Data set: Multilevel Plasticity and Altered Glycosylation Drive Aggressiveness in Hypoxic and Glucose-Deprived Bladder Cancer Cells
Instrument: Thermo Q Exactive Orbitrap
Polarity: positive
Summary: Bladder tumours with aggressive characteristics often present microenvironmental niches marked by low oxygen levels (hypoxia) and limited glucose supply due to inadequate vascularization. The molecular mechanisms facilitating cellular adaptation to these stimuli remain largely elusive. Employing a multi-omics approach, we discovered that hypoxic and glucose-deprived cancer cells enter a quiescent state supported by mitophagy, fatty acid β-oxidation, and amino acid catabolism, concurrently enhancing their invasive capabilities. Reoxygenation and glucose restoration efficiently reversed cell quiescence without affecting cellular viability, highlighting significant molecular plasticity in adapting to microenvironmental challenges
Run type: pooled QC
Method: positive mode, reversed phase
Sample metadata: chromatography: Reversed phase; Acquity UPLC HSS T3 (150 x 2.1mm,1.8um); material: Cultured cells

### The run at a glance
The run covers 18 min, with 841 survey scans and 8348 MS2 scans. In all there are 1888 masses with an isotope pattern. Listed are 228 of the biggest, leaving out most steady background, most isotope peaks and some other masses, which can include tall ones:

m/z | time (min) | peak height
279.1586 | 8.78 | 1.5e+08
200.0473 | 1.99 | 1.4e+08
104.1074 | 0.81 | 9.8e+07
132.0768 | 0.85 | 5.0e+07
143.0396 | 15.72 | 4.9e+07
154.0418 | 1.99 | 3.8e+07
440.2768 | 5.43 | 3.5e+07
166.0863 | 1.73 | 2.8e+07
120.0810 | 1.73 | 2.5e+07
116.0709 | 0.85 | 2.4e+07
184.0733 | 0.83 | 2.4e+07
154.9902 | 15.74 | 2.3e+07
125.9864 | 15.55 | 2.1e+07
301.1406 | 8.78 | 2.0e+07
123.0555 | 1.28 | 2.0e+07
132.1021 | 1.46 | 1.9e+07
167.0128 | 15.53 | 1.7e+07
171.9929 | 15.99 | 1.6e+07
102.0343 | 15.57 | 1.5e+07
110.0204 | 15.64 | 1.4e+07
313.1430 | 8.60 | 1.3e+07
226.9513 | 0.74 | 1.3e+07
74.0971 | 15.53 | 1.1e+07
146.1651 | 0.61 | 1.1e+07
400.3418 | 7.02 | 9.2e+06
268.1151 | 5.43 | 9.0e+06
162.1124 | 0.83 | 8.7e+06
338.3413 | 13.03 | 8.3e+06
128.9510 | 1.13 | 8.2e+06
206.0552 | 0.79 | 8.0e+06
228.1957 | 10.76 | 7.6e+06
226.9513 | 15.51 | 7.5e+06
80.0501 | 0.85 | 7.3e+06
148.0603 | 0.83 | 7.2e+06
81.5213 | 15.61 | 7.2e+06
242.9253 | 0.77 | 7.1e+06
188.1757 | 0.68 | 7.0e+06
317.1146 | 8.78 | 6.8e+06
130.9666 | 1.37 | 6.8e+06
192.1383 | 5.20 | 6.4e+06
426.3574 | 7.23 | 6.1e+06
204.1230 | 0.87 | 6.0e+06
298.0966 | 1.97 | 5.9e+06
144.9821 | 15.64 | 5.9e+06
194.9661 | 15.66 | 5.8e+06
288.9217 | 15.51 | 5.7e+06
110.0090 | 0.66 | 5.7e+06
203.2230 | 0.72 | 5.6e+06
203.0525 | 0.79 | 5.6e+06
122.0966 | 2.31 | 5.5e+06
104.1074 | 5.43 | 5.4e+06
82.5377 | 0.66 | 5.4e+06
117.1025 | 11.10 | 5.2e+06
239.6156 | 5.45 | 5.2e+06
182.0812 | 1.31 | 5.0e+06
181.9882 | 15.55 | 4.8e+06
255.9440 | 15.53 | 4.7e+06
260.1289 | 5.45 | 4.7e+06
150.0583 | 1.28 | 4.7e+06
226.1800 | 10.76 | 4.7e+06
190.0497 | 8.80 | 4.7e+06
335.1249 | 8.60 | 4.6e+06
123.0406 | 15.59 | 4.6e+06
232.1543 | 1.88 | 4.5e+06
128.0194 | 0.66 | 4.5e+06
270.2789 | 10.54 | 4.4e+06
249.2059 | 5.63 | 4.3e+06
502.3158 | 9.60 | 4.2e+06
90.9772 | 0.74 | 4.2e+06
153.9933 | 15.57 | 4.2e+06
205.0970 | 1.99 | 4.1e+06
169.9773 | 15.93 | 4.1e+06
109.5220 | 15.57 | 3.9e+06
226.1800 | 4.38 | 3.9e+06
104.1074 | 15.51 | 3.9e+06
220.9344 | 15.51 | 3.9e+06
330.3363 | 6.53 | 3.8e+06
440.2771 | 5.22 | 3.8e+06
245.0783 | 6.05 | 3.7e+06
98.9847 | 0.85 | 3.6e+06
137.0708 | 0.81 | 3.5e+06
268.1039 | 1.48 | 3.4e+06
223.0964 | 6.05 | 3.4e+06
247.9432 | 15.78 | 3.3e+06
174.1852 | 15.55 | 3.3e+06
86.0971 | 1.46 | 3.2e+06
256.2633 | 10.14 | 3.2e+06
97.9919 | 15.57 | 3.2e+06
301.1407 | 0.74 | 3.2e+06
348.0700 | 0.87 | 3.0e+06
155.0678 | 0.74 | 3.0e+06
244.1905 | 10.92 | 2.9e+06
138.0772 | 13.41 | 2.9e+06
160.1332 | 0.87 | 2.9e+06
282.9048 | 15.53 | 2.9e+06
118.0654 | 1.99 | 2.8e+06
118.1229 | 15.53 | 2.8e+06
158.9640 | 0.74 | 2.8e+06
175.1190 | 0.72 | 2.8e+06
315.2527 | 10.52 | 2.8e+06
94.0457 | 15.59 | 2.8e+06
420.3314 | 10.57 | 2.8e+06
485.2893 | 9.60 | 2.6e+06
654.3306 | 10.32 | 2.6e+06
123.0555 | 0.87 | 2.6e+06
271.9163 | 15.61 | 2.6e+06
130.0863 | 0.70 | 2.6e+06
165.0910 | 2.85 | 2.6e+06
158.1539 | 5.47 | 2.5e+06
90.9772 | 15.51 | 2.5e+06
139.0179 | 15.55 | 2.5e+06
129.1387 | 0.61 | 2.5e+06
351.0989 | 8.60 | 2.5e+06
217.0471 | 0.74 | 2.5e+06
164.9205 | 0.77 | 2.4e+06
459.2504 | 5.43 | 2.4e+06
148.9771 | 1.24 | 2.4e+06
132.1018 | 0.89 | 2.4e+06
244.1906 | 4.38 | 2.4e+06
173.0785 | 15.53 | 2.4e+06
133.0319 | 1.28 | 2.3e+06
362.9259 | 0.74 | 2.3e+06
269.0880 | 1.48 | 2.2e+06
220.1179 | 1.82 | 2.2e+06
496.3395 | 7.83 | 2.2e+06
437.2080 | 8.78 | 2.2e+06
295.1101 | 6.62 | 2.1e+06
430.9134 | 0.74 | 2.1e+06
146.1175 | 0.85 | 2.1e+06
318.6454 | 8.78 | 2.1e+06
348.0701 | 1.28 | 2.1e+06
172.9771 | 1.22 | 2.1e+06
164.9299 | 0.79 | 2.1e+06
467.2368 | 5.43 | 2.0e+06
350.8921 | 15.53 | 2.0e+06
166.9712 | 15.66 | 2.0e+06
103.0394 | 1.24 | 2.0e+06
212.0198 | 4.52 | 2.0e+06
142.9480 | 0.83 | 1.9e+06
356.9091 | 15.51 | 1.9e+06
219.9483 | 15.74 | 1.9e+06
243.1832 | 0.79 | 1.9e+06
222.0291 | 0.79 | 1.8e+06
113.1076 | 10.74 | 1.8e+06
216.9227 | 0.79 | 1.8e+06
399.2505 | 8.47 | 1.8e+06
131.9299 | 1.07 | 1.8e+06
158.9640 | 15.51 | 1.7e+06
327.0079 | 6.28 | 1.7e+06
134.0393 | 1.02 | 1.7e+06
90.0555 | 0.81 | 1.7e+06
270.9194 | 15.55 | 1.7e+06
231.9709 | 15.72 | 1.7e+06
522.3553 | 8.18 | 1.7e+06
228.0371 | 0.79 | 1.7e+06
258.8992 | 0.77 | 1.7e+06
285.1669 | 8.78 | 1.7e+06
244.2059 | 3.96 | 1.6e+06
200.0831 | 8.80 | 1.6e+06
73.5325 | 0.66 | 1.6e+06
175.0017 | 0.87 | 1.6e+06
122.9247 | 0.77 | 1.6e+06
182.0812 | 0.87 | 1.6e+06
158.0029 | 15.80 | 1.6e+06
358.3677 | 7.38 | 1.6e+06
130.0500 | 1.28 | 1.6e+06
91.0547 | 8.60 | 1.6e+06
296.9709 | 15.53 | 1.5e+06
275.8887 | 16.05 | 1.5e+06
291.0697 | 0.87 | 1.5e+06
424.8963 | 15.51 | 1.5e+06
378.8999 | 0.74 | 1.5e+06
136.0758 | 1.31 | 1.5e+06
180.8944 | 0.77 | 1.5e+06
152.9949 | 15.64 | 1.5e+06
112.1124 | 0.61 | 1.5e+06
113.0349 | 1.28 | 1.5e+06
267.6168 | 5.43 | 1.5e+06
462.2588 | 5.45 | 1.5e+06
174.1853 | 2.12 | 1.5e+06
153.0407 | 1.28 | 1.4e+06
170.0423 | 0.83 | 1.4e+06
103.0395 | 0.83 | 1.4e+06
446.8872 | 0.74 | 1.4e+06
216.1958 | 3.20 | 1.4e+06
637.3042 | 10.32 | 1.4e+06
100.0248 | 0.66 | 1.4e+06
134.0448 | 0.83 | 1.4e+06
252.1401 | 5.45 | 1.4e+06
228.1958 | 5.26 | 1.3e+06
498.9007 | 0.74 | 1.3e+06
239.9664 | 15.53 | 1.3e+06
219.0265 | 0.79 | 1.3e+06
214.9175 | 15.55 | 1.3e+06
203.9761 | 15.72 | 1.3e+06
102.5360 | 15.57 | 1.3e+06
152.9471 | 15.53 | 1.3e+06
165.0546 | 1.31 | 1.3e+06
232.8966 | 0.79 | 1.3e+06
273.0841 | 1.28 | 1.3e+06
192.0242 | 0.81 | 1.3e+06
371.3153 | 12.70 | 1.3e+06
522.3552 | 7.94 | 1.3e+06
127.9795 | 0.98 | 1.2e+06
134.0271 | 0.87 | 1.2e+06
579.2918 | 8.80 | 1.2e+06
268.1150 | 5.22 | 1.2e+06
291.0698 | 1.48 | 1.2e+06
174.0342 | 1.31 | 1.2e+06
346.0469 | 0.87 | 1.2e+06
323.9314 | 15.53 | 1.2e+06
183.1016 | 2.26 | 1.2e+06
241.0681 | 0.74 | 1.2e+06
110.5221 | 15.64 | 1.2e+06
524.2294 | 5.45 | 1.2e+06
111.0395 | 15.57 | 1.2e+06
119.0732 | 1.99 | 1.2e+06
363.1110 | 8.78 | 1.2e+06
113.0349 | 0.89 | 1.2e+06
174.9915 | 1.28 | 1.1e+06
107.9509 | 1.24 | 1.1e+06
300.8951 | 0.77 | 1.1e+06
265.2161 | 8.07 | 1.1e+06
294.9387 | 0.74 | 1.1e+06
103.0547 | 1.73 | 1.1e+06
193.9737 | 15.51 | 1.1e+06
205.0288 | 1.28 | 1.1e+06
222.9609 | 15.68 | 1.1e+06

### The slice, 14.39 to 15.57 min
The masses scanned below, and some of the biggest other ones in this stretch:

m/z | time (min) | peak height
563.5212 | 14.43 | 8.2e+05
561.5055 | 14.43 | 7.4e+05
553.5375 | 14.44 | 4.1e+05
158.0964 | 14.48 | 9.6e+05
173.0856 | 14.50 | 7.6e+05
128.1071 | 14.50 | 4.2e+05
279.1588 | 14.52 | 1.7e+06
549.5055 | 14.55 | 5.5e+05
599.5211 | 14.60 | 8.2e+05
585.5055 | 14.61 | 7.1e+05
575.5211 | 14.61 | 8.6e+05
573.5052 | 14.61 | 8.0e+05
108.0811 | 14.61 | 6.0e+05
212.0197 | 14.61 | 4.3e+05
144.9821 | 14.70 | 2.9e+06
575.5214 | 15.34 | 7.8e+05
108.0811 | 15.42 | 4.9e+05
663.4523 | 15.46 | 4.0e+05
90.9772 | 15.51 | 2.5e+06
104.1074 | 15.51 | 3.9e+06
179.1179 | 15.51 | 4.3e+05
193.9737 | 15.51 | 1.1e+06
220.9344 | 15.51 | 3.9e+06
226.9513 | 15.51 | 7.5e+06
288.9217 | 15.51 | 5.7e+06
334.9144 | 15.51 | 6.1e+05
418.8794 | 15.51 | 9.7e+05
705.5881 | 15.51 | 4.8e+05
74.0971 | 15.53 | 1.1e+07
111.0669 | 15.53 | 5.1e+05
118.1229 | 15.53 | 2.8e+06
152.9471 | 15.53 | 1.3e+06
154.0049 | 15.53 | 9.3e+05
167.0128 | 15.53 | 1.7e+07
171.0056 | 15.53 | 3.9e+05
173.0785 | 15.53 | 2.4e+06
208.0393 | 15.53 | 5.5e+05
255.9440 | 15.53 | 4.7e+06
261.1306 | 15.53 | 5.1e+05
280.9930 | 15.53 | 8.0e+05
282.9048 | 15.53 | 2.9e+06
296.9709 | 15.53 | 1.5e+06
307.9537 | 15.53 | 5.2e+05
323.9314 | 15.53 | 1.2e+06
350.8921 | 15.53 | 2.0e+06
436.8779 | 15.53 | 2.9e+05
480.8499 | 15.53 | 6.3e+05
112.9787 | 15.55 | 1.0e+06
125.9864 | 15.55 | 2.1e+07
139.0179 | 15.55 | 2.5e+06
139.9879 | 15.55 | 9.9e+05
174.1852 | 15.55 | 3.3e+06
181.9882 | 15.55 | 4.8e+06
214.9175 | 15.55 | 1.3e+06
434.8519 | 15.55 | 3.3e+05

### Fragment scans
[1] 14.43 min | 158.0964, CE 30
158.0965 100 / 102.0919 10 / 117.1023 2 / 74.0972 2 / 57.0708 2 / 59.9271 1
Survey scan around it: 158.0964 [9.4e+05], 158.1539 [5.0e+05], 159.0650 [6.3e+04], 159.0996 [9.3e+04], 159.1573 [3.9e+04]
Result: Best ion formula, uncertain: C11H12N+. This scan alone may not settle the call.

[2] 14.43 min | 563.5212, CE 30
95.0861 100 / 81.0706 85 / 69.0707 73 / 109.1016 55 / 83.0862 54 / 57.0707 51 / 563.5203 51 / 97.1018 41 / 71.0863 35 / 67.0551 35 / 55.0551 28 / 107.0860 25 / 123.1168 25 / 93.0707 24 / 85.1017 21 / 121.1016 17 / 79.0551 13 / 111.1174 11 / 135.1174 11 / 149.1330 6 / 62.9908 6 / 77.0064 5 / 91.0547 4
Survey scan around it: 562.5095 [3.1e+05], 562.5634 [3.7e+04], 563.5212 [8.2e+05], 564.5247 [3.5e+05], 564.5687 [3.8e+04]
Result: Fragments with one fitting formula: 149.1330 C11H17+, 135.1174 C10H15+, 123.1168 C9H15+, 121.1016 C9H13+, 111.1174 C8H15+, 109.1016 C8H13+, 107.0860 C8H11+, 97.1018 C7H13+, 95.0861 C7H11+, 93.0707 C7H9+, 85.1017 C6H13+, 83.0862 C6H11+, 81.0706 C6H9+, 79.0551 C6H7+, 71.0863 C5H11+, 69.0707 C5H9+, 67.0551 C5H7+, 57.0707 C4H9+, 55.0551 C4H7+. Ranked ion formulas (unconfirmed): C37H71OS+, score 0.34. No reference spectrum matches.

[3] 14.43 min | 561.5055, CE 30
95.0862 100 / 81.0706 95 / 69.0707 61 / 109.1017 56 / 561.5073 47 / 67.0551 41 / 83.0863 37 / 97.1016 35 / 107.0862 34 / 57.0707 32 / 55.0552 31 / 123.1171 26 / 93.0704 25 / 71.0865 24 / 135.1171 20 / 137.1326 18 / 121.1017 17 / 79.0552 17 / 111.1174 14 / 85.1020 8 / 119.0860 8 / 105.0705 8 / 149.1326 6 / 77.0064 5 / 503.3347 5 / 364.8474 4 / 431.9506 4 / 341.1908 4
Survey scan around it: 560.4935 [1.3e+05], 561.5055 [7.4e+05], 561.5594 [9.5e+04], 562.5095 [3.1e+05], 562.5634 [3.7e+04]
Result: Fragments with one fitting formula: 149.1326 C11H17+, 137.1326 C10H17+, 135.1171 C10H15+, 123.1171 C9H15+, 121.1017 C9H13+, 119.0860 C9H11+, 111.1174 C8H15+, 109.1017 C8H13+, 107.0862 C8H11+, 105.0705 C8H9+, 97.1016 C7H13+, 95.0862 C7H11+, 93.0704 C7H9+, 85.1020 C6H13+, 83.0863 C6H11+, 81.0706 C6H9+, 79.0552 C6H7+, 71.0865 C5H11+, 69.0707 C5H9+, 67.0551 C5H7+, 57.0707 C4H9+. Formula: undetermined. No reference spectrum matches.

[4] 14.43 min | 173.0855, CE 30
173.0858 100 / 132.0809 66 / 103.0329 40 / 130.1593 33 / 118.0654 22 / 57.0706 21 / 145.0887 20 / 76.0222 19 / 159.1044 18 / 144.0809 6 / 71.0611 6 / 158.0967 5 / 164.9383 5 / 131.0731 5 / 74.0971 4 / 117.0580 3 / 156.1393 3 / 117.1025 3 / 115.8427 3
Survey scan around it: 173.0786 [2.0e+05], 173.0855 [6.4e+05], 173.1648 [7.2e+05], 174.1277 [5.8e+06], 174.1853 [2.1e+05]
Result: Best ion formula, uncertain: C6H13N4S+. The spectrum may be mixed.

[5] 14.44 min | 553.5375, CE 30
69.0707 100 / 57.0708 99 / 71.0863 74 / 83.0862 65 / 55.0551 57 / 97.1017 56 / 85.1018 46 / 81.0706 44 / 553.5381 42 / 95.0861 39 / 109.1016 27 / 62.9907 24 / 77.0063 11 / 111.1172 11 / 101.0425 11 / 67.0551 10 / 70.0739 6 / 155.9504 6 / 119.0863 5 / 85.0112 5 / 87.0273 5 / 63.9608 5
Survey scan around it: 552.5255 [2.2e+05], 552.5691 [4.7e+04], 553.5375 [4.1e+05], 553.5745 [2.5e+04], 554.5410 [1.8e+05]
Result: Fragments with one fitting formula: 119.0863 C9H11+, 111.1172 C8H15+, 109.1016 C8H13+, 97.1017 C7H13+, 95.0861 C7H11+, 85.1018 C6H13+, 83.0862 C6H11+, 81.0706 C6H9+, 71.0863 C5H11+, 69.0707 C5H9+, 67.0551 C5H7+, 57.0708 C4H9+, 55.0551 C4H7+. Formula: undetermined. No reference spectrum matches.

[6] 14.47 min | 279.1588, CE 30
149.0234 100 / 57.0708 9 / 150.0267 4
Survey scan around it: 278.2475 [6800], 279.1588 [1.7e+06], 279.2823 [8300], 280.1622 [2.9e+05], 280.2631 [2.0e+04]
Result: Tentatively Dibutyl phthalate, CCCCOC(=O)c1ccccc1C(=O)OCCCC or a related isomer (C16H22O4, [M+H]+).
Fragment ions:
- 149.0234 C8H5O3+
- 57.0708 C4H9+

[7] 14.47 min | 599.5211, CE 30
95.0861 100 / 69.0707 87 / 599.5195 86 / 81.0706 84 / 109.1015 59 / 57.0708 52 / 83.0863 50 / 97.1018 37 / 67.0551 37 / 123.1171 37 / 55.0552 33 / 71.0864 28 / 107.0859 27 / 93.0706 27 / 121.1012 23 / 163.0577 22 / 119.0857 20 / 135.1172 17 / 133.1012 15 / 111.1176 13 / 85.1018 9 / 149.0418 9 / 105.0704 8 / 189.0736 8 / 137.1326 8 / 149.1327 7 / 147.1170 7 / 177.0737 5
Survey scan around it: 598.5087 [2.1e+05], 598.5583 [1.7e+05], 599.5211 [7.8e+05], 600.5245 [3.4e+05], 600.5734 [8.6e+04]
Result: Fragments with one fitting formula: 149.1327 C11H17+, 147.1170 C11H15+, 137.1326 C10H17+, 135.1172 C10H15+, 133.1012 C10H13+, 123.1171 C9H15+, 121.1012 C9H13+, 119.0857 C9H11+, 111.1176 C8H15+, 109.1015 C8H13+, 107.0859 C8H11+, 105.0704 C8H9+, 97.1018 C7H13+, 95.0861 C7H11+, 93.0706 C7H9+, 85.1018 C6H13+, 83.0863 C6H11+, 81.0706 C6H9+, 71.0864 C5H11+, 69.0707 C5H9+, 67.0551 C5H7+, 57.0708 C4H9+. Formula: undetermined. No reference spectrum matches.

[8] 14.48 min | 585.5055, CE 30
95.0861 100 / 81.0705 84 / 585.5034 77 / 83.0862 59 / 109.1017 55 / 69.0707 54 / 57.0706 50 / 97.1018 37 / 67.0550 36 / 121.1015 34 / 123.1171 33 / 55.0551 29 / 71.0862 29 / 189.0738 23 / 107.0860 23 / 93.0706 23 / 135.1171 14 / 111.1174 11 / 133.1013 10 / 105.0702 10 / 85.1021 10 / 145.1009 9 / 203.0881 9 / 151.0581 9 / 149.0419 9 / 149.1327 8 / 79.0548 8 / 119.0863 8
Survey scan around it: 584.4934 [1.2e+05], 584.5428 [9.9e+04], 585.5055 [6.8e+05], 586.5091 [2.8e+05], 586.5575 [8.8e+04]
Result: Fragments with one fitting formula: 149.1327 C11H17+, 135.1171 C10H15+, 133.1013 C10H13+, 123.1171 C9H15+, 121.1015 C9H13+, 119.0863 C9H11+, 111.1174 C8H15+, 109.1017 C8H13+, 107.0860 C8H11+, 105.0702 C8H9+, 97.1018 C7H13+, 95.0861 C7H11+, 93.0706 C7H9+, 85.1021 C6H13+, 83.0862 C6H11+, 81.0705 C6H9+, 79.0548 C6H7+, 71.0862 C5H11+, 69.0707 C5H9+, 67.0550 C5H7+, 57.0706 C4H9+, 55.0551 C4H7+. Formula: undetermined. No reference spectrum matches.

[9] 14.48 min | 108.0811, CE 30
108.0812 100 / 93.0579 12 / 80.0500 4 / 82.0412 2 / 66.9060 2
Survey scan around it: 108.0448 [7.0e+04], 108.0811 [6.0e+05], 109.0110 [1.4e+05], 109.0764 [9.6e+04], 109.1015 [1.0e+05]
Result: Ion C7H10N+, likely [M+H]+ of C7H9N; structure open.
Possible structures for C7H9N [M+H]+ (probability):
- N-Methylaniline, CNc1ccccc1 (0.08)
- 3-ethylpyridine, CCc1cccnc1 (0.08)
- 4-Methylaniline, Cc1ccc(N)cc1 (0.07)
- 4-ethylpyridine, CCc1ccncc1 (0.03)
- none of these (0.74)
Fragment ions:
- 108.0812 C7H10N+ precursor
- 93.0579 C6H7N+•
- 80.0500 C5H6N+

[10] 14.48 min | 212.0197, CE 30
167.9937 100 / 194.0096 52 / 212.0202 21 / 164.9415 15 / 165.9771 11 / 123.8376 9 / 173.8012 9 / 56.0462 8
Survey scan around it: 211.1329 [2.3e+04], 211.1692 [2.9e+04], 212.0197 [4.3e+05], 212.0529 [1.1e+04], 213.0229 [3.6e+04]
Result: Likely 2-(1,3-benzothiazol-2-ylsulfanyl)ethanol, OCCSc1nc2ccccc2s1 (C9H9NOS2, [M+H]+).
Possible structures for C9H9NOS2 [M+H]+ (probability):
- 2-(1,3-benzothiazol-2-ylsulfanyl)ethanol, OCCSc1nc2ccccc2s1 (0.70)
- none of these (0.30)
Fragment ions:
- 212.0202 C9H10NOS2+ precursor
- 194.0096 C9H8NS2+
- 167.9937 C7H6NS2+

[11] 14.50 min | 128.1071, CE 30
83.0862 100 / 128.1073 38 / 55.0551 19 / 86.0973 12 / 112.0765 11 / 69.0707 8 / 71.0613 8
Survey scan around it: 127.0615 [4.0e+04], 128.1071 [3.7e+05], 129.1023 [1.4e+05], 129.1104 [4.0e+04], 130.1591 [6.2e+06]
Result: [M+H]+ of C7H13NO; best candidate, uncertain: N-Cyclohexylformamide, O=CNC1CCCCC1.
Possible structures for C7H13NO [M+H]+ (probability):
- N-Cyclohexylformamide, O=CNC1CCCCC1 (0.54)
- Cyclohexanecarboxamide, NC(=O)C1CCCCC1 (0.04)
- none of these (0.42)
Fragment ions:
- 128.1073 C7H14NO+ precursor
- 112.0765 C6H10NO+
- 86.0973 C5H12N+
- 83.0862 C6H11+
- 69.0707 C5H9+
- 55.0551 C4H7+

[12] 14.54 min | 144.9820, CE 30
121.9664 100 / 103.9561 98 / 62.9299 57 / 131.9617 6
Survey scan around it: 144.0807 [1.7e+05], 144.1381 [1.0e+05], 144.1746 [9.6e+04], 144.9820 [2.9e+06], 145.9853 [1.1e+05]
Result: Likely inorganic or metal-containing ion.

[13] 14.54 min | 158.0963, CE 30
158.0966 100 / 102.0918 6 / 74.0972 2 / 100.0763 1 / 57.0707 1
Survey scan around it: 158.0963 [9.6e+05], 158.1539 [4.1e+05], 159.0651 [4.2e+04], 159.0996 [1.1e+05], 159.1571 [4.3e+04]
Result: Best ion formula, uncertain: C11H12N+. This scan alone may not settle the call.

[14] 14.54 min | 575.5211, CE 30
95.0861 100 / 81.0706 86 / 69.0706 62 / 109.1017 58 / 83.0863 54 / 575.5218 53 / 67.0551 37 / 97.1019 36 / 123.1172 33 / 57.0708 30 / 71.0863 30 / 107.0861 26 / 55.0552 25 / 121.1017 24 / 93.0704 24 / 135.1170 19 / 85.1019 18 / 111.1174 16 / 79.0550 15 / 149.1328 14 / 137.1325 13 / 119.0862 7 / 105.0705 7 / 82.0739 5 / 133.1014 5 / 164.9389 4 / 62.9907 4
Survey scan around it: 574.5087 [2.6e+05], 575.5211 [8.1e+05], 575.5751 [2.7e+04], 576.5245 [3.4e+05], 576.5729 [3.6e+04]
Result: Fragments with one fitting formula: 149.1328 C11H17+, 137.1325 C10H17+, 135.1170 C10H15+, 133.1014 C10H13+, 123.1172 C9H15+, 121.1017 C9H13+, 119.0862 C9H11+, 111.1174 C8H15+, 109.1017 C8H13+, 107.0861 C8H11+, 105.0705 C8H9+, 97.1019 C7H13+, 95.0861 C7H11+, 93.0704 C7H9+, 85.1019 C6H13+, 83.0863 C6H11+, 81.0706 C6H9+, 79.0550 C6H7+, 71.0863 C5H11+, 69.0706 C5H9+, 67.0551 C5H7+, 55.0552 C4H7+. Formula: undetermined. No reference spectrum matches.

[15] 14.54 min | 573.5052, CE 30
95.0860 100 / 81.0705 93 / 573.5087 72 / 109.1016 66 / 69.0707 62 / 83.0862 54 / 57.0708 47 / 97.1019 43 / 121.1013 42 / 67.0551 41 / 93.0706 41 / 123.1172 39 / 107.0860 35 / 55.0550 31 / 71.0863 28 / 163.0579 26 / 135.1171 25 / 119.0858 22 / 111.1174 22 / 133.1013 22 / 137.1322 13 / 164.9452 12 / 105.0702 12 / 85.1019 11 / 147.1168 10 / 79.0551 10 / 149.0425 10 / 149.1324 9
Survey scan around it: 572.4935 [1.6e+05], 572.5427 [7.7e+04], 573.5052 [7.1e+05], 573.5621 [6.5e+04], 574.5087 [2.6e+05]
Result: Fragments with one fitting formula: 149.1324 C11H17+, 147.1168 C11H15+, 135.1171 C10H15+, 133.1013 C10H13+, 123.1172 C9H15+, 121.1013 C9H13+, 119.0858 C9H11+, 111.1174 C8H15+, 109.1016 C8H13+, 107.0860 C8H11+, 105.0702 C8H9+, 97.1019 C7H13+, 95.0860 C7H11+, 93.0706 C7H9+, 85.1019 C6H13+, 83.0862 C6H11+, 81.0705 C6H9+, 79.0551 C6H7+, 71.0863 C5H11+, 69.0707 C5H9+, 67.0551 C5H7+, 57.0708 C4H9+, 55.0550 C4H7+. Ranked ion formulas (unconfirmed): C41H65O+, score 0.15. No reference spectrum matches.

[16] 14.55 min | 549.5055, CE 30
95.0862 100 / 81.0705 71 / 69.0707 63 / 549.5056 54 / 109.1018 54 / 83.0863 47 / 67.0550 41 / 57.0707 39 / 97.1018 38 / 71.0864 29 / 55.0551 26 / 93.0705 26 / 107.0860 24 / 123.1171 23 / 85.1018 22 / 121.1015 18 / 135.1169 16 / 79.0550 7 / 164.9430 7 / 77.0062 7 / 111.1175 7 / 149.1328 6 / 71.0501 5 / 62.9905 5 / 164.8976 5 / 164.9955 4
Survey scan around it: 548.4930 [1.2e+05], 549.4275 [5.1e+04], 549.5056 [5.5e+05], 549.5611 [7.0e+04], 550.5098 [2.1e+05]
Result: Fragments with one fitting formula: 149.1328 C11H17+, 135.1169 C10H15+, 123.1171 C9H15+, 121.1015 C9H13+, 111.1175 C8H15+, 109.1018 C8H13+, 107.0860 C8H11+, 97.1018 C7H13+, 95.0862 C7H11+, 93.0705 C7H9+, 85.1018 C6H13+, 83.0863 C6H11+, 81.0705 C6H9+, 79.0550 C6H7+, 71.0864 C5H11+, 71.0501 C4H7O+, 69.0707 C5H9+, 67.0550 C5H7+, 57.0707 C4H9+, 55.0551 C4H7+. Ranked ion formulas (unconfirmed): C36H69OS+, score 0.44. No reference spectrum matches.

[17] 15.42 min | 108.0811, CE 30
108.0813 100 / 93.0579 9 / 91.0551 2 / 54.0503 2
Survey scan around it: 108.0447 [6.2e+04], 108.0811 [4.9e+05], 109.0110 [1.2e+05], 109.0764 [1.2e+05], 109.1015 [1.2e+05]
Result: The ion is C7H10N+.
Fragment ions:
- 108.0813 C7H10N+ precursor
- 93.0579 C6H7N+•
- 91.0551 C7H7+

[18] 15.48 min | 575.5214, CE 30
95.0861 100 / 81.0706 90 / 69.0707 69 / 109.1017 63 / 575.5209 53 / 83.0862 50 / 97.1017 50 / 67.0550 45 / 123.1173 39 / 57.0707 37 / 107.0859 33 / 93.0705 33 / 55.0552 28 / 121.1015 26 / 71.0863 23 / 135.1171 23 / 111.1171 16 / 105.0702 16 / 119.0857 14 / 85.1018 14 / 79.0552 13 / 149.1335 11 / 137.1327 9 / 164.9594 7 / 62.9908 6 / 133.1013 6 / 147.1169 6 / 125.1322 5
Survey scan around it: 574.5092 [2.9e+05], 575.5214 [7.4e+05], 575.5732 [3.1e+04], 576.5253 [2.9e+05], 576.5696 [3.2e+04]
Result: Level 4: C38H71OS+.
Fragment ions:
- 575.5209 C38H71OS+ precursor
- 149.1335 C11H17+
- 147.1169 C11H15+
- 137.1327 C10H17+
- 135.1171 C10H15+
- 133.1013 C10H13+
- 125.1322 C9H17+
- 123.1173 C9H15+
- 121.1015 C9H13+
- 119.0857 C9H11+
- 111.1171 C8H15+
- 109.1017 C8H13+
- 107.0859 C8H11+
- 105.0702 C8H9+
- 97.1017 C7H13+
- 95.0861 C7H11+
- 93.0705 C7H9+
- 85.1018 C6H13+
- 83.0862 C6H11+
- 81.0706 C6H9+
- 79.0552 C6H7+
- 71.0863 C5H11+
- 69.0707 C5H9+
- 67.0550 C5H7+
- 62.9908 CH3OS+
- 57.0707 C4H9+
- 55.0552 C4H7+

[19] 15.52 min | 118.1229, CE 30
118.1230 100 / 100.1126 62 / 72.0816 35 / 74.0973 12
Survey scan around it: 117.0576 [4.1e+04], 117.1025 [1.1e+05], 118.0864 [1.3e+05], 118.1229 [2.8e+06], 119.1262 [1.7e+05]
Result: The ion is C6H16NO+. Likely class: Organonitrogen compounds. May be an in-source fragment.
Fragment ions:
- 118.1230 C6H16NO+ precursor
- 100.1126 C6H14N+
- 74.0973 C4H12N+
- 72.0816 C4H10N+

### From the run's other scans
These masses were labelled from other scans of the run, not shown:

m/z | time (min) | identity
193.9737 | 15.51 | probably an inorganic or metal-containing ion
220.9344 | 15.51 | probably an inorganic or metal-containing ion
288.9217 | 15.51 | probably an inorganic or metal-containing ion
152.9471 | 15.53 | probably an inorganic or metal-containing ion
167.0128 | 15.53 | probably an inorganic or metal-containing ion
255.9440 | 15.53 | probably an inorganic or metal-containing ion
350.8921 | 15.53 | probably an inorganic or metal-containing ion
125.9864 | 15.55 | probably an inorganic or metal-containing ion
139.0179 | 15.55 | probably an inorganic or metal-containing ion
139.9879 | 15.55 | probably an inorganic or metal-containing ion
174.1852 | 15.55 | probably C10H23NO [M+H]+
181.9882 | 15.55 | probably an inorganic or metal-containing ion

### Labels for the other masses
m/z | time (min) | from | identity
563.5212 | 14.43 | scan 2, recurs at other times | unknown (perhaps background, or a peak's tail)
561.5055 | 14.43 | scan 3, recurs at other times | unknown (perhaps background, or a peak's tail)
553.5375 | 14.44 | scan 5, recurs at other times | unknown (perhaps background, or a peak's tail)
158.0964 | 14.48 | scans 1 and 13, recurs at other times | tentatively C11H12N+ (perhaps background, or a peak's tail)
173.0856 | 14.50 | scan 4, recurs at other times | tentatively C6H13N4S+ (the spectrum may be mixed) (perhaps background, or a peak's tail)
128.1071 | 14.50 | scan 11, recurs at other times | tentatively N-Cyclohexylformamide, C7H13NO [M+H]+ (perhaps background, or a peak's tail)
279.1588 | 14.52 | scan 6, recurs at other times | tentatively Dibutyl phthalate or an isomer, C16H22O4 [M+H]+, usually a lab contaminant (perhaps background, or a peak's tail)
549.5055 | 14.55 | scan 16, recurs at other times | unknown (perhaps background, or a peak's tail)
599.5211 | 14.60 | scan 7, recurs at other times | unknown (perhaps background, or a peak's tail)
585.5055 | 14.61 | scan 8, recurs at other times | unknown (perhaps background, or a peak's tail)
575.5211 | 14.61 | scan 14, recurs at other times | unknown (perhaps background, or a peak's tail)
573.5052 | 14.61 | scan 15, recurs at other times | unknown (perhaps background, or a peak's tail)
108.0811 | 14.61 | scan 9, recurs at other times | probably C7H9N [M+H]+ (perhaps background, or a peak's tail)
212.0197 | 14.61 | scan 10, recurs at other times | likely 2-(1,3-benzothiazol-2-ylsulfanyl)ethanol, C9H9NOS2 [M+H]+, usually a lab contaminant (perhaps background, or a peak's tail)
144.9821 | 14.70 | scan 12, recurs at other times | probably an inorganic or metal-containing ion (perhaps background, or a peak's tail)
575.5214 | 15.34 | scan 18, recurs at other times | C38H71OS+ (perhaps background, or a peak's tail)
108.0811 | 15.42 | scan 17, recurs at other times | C7H10N+ (perhaps background, or a peak's tail)
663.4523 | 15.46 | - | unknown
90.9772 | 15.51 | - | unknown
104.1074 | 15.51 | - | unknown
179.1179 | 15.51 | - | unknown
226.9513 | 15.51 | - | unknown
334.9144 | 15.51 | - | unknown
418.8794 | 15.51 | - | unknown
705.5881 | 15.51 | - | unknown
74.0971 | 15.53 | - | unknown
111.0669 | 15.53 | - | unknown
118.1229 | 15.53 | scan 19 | C6H16NO+
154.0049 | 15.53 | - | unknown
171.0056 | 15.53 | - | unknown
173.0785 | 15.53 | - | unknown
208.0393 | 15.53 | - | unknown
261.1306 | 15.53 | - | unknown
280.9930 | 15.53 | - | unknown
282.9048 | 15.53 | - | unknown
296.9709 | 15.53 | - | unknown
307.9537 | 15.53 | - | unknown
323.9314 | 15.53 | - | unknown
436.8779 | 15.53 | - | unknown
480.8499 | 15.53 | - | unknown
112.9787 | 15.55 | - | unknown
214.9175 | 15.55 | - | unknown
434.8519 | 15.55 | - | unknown